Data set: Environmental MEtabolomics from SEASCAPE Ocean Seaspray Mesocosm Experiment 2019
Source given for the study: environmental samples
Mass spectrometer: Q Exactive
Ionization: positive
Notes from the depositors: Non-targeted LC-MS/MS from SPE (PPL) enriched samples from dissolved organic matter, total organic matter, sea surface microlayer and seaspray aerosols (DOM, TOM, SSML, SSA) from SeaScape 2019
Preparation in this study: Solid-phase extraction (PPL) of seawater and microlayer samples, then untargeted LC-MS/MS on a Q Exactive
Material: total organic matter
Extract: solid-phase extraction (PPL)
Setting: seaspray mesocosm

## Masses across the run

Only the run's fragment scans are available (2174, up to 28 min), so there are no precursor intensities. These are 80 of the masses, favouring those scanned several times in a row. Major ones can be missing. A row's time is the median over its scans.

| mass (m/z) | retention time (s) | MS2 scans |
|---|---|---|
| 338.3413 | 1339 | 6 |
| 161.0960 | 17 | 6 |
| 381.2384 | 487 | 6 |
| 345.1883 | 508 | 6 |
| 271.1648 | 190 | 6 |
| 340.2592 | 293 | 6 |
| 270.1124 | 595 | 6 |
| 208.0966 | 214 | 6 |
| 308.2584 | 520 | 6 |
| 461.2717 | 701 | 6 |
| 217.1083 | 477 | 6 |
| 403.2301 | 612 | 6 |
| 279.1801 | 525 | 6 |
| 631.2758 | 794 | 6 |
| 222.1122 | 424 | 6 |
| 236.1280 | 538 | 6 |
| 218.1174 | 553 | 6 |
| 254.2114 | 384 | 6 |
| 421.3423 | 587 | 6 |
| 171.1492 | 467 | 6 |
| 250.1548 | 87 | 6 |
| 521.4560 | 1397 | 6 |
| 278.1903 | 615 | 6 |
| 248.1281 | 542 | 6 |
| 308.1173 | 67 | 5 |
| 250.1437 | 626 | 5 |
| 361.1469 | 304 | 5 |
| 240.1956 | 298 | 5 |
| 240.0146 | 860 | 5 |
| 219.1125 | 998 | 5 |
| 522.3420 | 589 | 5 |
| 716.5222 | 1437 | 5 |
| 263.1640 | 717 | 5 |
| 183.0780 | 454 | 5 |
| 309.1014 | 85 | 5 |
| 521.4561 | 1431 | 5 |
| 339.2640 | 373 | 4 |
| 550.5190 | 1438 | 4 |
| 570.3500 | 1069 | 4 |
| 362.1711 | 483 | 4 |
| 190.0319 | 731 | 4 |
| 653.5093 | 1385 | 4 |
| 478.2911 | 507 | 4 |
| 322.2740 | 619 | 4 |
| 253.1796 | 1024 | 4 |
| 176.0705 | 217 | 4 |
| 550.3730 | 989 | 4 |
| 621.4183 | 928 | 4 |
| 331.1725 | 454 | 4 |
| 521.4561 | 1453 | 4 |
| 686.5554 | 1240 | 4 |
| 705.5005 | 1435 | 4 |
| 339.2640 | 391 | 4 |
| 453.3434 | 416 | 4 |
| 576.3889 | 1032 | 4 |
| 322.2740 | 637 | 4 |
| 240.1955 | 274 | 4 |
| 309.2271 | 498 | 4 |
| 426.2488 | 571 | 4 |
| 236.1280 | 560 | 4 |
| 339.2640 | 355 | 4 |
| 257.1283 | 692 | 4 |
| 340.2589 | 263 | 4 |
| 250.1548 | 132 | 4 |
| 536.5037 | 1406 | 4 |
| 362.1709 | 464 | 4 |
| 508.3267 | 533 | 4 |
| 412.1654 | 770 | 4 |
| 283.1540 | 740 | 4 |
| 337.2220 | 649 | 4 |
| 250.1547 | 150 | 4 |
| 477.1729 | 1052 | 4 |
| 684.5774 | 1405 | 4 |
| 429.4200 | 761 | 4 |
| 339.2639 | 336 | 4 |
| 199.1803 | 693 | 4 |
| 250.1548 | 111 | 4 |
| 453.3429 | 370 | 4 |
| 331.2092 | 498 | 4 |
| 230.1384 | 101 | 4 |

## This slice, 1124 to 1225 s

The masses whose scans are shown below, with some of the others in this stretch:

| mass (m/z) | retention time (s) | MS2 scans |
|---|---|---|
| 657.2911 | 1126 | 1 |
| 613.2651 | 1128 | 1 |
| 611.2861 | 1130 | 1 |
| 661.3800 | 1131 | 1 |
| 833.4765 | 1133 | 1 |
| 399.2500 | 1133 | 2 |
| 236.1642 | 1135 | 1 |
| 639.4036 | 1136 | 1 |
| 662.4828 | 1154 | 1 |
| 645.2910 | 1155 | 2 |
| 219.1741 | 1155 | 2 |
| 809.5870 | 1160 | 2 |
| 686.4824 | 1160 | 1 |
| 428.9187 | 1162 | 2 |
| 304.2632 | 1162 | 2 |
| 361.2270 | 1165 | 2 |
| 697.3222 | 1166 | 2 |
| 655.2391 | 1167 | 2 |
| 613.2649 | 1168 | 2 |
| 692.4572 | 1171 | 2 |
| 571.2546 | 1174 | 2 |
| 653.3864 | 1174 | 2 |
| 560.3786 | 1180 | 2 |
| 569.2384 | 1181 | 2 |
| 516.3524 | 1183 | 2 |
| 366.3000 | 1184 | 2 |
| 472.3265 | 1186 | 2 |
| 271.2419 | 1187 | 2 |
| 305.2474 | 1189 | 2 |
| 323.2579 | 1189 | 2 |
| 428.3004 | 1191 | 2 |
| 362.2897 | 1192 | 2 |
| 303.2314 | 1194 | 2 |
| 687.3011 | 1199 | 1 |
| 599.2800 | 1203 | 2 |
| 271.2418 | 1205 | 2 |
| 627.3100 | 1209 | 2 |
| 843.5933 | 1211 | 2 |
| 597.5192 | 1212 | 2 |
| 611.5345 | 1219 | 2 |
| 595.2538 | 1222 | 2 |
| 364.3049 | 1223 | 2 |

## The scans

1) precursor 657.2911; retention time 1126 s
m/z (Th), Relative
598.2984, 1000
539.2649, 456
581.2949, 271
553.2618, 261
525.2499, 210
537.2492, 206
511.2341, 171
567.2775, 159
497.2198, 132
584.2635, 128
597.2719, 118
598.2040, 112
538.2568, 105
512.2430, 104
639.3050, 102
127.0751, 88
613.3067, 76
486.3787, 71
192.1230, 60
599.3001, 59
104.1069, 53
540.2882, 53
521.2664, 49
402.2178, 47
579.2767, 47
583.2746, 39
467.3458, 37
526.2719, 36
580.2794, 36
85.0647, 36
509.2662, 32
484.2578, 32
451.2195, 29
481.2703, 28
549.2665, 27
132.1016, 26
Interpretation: Best ion formula, uncertain: C36H41N4O8+.

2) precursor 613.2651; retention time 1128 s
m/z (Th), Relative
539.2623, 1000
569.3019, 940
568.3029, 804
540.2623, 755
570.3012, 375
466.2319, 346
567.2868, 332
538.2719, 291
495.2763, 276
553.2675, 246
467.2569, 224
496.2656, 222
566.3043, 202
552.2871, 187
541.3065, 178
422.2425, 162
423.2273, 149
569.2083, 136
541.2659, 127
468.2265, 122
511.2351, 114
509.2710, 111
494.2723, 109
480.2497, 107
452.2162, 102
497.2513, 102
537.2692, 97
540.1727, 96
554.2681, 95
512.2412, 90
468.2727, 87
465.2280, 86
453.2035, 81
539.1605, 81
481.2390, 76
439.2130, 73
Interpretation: Best ion formula, uncertain: C34H37N4O7+. A better scan would help confirm this.

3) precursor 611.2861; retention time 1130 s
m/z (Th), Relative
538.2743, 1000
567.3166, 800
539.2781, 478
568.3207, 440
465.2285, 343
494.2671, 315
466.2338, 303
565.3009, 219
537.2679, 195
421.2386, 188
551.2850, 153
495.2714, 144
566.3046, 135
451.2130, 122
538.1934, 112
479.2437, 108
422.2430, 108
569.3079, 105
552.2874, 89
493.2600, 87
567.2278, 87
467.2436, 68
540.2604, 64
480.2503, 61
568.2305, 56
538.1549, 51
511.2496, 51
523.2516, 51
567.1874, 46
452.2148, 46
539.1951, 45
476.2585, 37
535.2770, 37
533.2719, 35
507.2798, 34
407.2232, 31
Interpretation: Ion formula C35H39N4O6+; adduct and structure open. A better scan would help confirm this.

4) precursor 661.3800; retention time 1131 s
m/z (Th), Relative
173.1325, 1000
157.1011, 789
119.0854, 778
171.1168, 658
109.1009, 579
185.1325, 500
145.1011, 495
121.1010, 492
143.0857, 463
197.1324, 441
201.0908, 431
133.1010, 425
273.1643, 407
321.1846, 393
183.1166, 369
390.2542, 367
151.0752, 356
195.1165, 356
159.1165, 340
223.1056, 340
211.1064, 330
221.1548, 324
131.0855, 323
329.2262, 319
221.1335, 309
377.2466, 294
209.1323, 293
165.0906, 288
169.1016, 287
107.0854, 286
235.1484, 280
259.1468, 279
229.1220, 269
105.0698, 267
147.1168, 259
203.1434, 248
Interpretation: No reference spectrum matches. Formula candidates: C33H57O13+, score 0.27. By mass alone: 173.1325 C13H17+, 171.1168 C13H15+, 159.1165 C12H15+, 157.1011 C12H13+, 151.0752 C9H11O2+, 147.1168 C11H15+, 145.1011 C11H13+, 143.0857 C11H11+, 133.1010 C10H13+, 131.0855 C10H11+, 121.1010 C9H13+, 119.0854 C9H11+, 109.1009 C8H13+, 107.0854 C8H11+, 105.0698 C8H9+.

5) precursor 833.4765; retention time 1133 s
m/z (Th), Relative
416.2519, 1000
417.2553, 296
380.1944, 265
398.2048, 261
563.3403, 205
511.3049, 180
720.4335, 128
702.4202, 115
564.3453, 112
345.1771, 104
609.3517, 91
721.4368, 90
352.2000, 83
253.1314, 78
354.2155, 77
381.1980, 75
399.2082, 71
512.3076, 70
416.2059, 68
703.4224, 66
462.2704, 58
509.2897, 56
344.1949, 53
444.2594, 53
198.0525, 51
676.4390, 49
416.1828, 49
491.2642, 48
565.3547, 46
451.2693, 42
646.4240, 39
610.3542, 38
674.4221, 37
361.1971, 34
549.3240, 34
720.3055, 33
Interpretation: Ion C43H66N6NaO9+, likely [M+Na]+ of C43H66N6O9; structure open. A better scan would help confirm this. Estimated probability 0.85.
Peaks: 720.4335: C40H58N5O7+; 703.4224: C35H60N4NaO9+; 564.3453: C36H47NNaO3+; 416.2519: C21H35N3NaO4+; 398.2048: C20H29N3NaO4+; 380.1944: C20H27N3NaO3+; 354.2155: C19H29N3NaO2+; 253.1314: C14H18N2NaO+; 198.0525: C10H9NNaO2+

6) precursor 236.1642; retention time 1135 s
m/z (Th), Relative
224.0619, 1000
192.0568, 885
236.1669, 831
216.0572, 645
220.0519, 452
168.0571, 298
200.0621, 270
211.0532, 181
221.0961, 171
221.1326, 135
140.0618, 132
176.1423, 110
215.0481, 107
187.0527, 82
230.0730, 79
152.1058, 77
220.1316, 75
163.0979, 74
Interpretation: Ion formula C14H22NO2+; adduct and structure open. A better scan would help confirm this.

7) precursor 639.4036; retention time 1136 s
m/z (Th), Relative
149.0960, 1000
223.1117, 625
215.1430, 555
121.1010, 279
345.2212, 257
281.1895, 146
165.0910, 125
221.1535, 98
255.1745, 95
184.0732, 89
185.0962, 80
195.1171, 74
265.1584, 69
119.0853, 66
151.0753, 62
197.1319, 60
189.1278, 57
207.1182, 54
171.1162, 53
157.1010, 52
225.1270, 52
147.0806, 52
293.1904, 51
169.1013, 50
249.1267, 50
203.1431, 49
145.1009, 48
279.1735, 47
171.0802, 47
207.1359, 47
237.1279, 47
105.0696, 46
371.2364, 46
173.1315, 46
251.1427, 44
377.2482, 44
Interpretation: Best ion formula, uncertain: C42H55O5+. Estimated probability 0.58.
Peaks: 377.2482: C26H33O2+; 371.2364: C27H31O+; 345.2212: C25H29O+; 293.1904: C21H25O+; 281.1895: C20H25O+; 279.1735: C20H23O+; 265.1584: C19H21O+; 255.1745: C18H23O+; 251.1427: C18H19O+; 249.1267: C18H17O+; 237.1279: C17H17O+; 225.1270: C16H17O+; 223.1117: C16H15O+; 221.1535: C14H21O2+; 215.1430: C15H19O+; 203.1431: C14H19O+; 197.1319: C15H17+; 195.1171: C15H15+; 189.1278: C13H17O+; 185.0962: C13H13O+; 173.1315: C13H17+; 171.1162: C13H15+; 171.0802: C12H11O+; 169.1013: C13H13+; 165.0910: C10H13O2+; 157.1010: C12H13+; 151.0753: C9H11O2+; 149.0960: C10H13O+; 147.0806: C10H11O+; 145.1009: C11H13+; 121.1010: C9H13+; 119.0853: C9H11+; 105.0696: C8H9+

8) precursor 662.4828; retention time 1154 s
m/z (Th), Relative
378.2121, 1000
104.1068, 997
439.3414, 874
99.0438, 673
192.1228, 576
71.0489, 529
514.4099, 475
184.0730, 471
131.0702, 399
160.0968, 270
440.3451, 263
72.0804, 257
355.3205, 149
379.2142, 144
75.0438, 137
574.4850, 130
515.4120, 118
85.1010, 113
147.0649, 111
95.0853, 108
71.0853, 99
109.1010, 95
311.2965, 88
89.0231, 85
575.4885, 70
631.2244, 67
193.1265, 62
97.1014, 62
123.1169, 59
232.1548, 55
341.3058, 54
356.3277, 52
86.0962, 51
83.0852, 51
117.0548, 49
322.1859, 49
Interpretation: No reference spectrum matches. Formula candidates: C35H68NO10+, score 0.68. Under C35H68NO10+: fragment formulas: 575.4885 C33H67O7+, 514.4099 C29H56NO6+, 439.3414 C26H47O5+, 378.2121 C17H32NO8+, 355.3205 C22H43O3+, 322.1859 C14H28NO7+, 232.1548 C11H22NO4+, 192.1228 C8H18NO4+, 160.0968 C7H14NO3+, 147.0649 C6H11O4+, 131.0702 C6H11O3+, 123.1169 C9H15+, 117.0548 C5H9O3+, 109.1010 C8H13+, 99.0438 C5H7O2+, 97.1014 C7H13+, 95.0853 C7H11+, 89.0231 C3H5O3+, 85.1010 C6H13+, 83.0852 C6H11+, 75.0438 C3H7O2+, 71.0853 C5H11+, 71.0489 C4H7O+.

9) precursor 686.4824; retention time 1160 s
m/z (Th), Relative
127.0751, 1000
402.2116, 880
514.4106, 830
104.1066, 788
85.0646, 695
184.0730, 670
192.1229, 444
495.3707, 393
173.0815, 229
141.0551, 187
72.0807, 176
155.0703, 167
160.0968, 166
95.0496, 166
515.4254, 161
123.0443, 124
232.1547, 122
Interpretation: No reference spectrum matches. Formula: undetermined. By mass alone: 160.0968 C7H14NO3+, 155.0703 C8H11O3+, 127.0751 C7H11O2+, 123.0443 C7H7O2+, 104.1066 C5H14NO+, 95.0496 C6H7O+, 85.0646 C5H9O+, 72.0807 C4H10N+. Possible markers: 104.1066 (choline).

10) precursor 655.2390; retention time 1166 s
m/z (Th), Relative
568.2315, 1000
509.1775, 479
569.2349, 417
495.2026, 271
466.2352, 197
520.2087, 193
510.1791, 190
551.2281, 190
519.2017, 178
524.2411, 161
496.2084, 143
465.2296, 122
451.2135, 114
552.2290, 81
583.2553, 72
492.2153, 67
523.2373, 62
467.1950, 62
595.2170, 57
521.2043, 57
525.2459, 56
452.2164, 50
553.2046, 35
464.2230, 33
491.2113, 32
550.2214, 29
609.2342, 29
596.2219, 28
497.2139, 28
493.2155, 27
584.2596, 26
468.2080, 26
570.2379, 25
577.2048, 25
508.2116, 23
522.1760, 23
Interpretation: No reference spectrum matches. Formula candidates: C35H35N4O9+, score 0.35.

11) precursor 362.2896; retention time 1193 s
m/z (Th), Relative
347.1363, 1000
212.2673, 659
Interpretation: Ion formula C19H40NO5+; adduct and structure open. A better scan would help confirm this.

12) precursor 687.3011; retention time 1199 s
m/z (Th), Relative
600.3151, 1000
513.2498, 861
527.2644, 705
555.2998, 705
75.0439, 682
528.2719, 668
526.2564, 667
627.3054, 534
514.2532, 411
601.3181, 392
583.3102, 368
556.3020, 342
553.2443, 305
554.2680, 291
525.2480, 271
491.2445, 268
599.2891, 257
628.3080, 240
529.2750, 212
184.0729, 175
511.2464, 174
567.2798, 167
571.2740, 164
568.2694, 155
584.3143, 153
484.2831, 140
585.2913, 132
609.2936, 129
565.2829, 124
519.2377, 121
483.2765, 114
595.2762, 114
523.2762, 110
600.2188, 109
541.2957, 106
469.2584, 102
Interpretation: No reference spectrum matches. Formula: undetermined. Neutral losses: C6H10O5 to 525.2480. By mass alone: 75.0439 C3H7O2+.

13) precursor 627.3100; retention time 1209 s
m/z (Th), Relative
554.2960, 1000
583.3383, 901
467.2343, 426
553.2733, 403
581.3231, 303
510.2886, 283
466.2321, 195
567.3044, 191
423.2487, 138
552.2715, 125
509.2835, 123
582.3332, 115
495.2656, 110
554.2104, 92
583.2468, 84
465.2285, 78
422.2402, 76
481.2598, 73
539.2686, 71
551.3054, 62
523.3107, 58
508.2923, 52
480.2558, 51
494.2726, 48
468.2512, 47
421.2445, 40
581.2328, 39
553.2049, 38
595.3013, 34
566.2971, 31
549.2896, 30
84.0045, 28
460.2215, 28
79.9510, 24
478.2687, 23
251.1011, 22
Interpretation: Best ion formula, uncertain: C36H41N4O6+. What was isolated is the M+2 isotope of that ion.

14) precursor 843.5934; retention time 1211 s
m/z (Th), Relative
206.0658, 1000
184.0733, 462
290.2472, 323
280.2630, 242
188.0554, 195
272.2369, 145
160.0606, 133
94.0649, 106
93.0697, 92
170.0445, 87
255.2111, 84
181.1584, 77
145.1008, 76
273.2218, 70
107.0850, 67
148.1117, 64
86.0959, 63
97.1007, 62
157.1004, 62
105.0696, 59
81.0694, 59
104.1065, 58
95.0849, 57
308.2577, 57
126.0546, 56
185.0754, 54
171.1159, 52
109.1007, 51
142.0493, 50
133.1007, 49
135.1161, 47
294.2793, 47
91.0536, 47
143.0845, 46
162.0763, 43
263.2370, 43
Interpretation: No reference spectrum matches. Formula: undetermined. By mass alone: 170.0445 C7H8NO4+, 160.0606 C6H10NO4+, 148.1117 C10H14N+, 145.1008 C11H13+, 126.0546 C6H8NO2+, 109.1007 C8H13+, 107.0850 C8H11+, 105.0696 C8H9+, 104.1065 C5H14NO+, 97.1007 C7H13+, 95.0849 C7H11+, 94.0649 C6H8N+, 93.0697 C7H9+, 86.0959 C5H12N+, 81.0694 C6H9+.

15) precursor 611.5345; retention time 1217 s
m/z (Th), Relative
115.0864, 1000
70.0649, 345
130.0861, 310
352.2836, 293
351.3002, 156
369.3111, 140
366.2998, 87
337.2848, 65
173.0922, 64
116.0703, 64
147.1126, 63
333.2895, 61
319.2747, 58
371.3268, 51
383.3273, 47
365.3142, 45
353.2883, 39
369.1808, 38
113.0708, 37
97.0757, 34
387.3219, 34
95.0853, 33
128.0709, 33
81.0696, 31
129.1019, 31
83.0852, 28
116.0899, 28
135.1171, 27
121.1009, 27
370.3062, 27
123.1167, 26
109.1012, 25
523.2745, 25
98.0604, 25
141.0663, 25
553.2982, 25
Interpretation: Tentatively 5-amino-2-(7-octadecanoyloxytridecanoylamino)pentanoic acid, CCCCCCCCCCCCCCCCCC(=O)OC(CCCCCC)CCCCCC(=O)NC(CCCN)C(=O)O or a related isomer (C36H70N2O5, [M+H]+). Estimated probability 0.52. Likely class: Carboxylic acids and derivatives.
Peaks: 383.3273: C22H43N2O3+; 371.3268: C21H43N2O3+; 369.3111: C21H41N2O3+; 366.2998: C22H40NO3+; 352.2836: C21H38NO3+; 351.3002: C21H39N2O2+; 337.2848: C20H37N2O2+; 333.2895: C21H37N2O+; 319.2747: C20H35N2O+; 173.0922: C7H13N2O3+; 147.1126: C6H15N2O2+; 130.0861: C6H12NO2+; 116.0703: C5H10NO2+; 115.0864: C5H11N2O+; 70.0649: C4H8N+

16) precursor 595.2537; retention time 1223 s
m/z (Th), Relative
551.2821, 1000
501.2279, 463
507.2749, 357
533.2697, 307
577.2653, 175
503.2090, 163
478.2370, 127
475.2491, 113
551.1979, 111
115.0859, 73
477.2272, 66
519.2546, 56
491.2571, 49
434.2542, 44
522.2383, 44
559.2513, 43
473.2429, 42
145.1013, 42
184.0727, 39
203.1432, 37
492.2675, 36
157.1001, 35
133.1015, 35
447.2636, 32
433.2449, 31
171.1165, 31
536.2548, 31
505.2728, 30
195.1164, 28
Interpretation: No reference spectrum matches. Formula: undetermined.

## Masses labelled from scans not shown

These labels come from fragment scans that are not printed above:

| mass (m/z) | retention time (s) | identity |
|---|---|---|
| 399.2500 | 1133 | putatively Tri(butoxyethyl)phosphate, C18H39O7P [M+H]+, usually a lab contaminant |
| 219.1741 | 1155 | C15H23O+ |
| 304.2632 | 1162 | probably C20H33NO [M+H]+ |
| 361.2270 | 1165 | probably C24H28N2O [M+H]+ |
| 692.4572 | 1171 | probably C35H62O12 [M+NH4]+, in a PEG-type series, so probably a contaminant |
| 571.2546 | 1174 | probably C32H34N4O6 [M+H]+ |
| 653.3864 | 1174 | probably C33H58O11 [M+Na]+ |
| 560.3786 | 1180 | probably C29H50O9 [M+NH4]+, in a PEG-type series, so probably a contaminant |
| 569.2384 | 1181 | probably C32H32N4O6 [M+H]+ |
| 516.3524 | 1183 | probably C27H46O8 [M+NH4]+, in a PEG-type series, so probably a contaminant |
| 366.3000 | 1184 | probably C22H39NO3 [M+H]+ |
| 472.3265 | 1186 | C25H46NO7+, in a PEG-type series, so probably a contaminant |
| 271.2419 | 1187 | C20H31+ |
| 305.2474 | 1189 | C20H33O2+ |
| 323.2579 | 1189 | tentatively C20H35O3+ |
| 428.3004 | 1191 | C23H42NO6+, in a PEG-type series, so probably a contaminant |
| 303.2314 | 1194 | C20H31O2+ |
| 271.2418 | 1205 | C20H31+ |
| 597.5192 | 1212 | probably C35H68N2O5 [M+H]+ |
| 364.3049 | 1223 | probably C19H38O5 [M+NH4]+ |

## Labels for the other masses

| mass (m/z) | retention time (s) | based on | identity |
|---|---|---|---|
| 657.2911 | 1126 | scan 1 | tentatively C36H41N4O8+ |
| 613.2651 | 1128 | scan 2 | tentatively C34H37N4O7+ |
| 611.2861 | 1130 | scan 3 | probably C35H39N4O6+ |
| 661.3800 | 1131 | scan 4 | unknown |
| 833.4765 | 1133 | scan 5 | probably C43H66N6O9 [M+Na]+ |
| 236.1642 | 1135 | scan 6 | probably C14H22NO2+ |
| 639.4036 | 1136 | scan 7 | tentatively C42H55O5+ |
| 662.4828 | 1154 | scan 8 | unknown |
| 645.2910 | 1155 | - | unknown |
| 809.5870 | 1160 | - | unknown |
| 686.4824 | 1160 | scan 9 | unknown |
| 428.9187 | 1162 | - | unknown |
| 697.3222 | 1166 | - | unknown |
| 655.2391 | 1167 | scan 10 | unknown |
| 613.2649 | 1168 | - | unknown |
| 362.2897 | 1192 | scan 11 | probably C19H40NO5+ |
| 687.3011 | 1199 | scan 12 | unknown |
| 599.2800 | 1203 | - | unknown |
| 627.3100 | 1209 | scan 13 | perhaps an isotope peak of C36H41N4O6+ |
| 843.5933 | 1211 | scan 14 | unknown |
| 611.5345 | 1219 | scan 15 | tentatively 5-amino-2-(7-octadecanoyloxytridecanoylamino)pentanoic acid or an isomer, C36H70N2O5 [M+H]+ |
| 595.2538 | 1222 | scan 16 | unknown |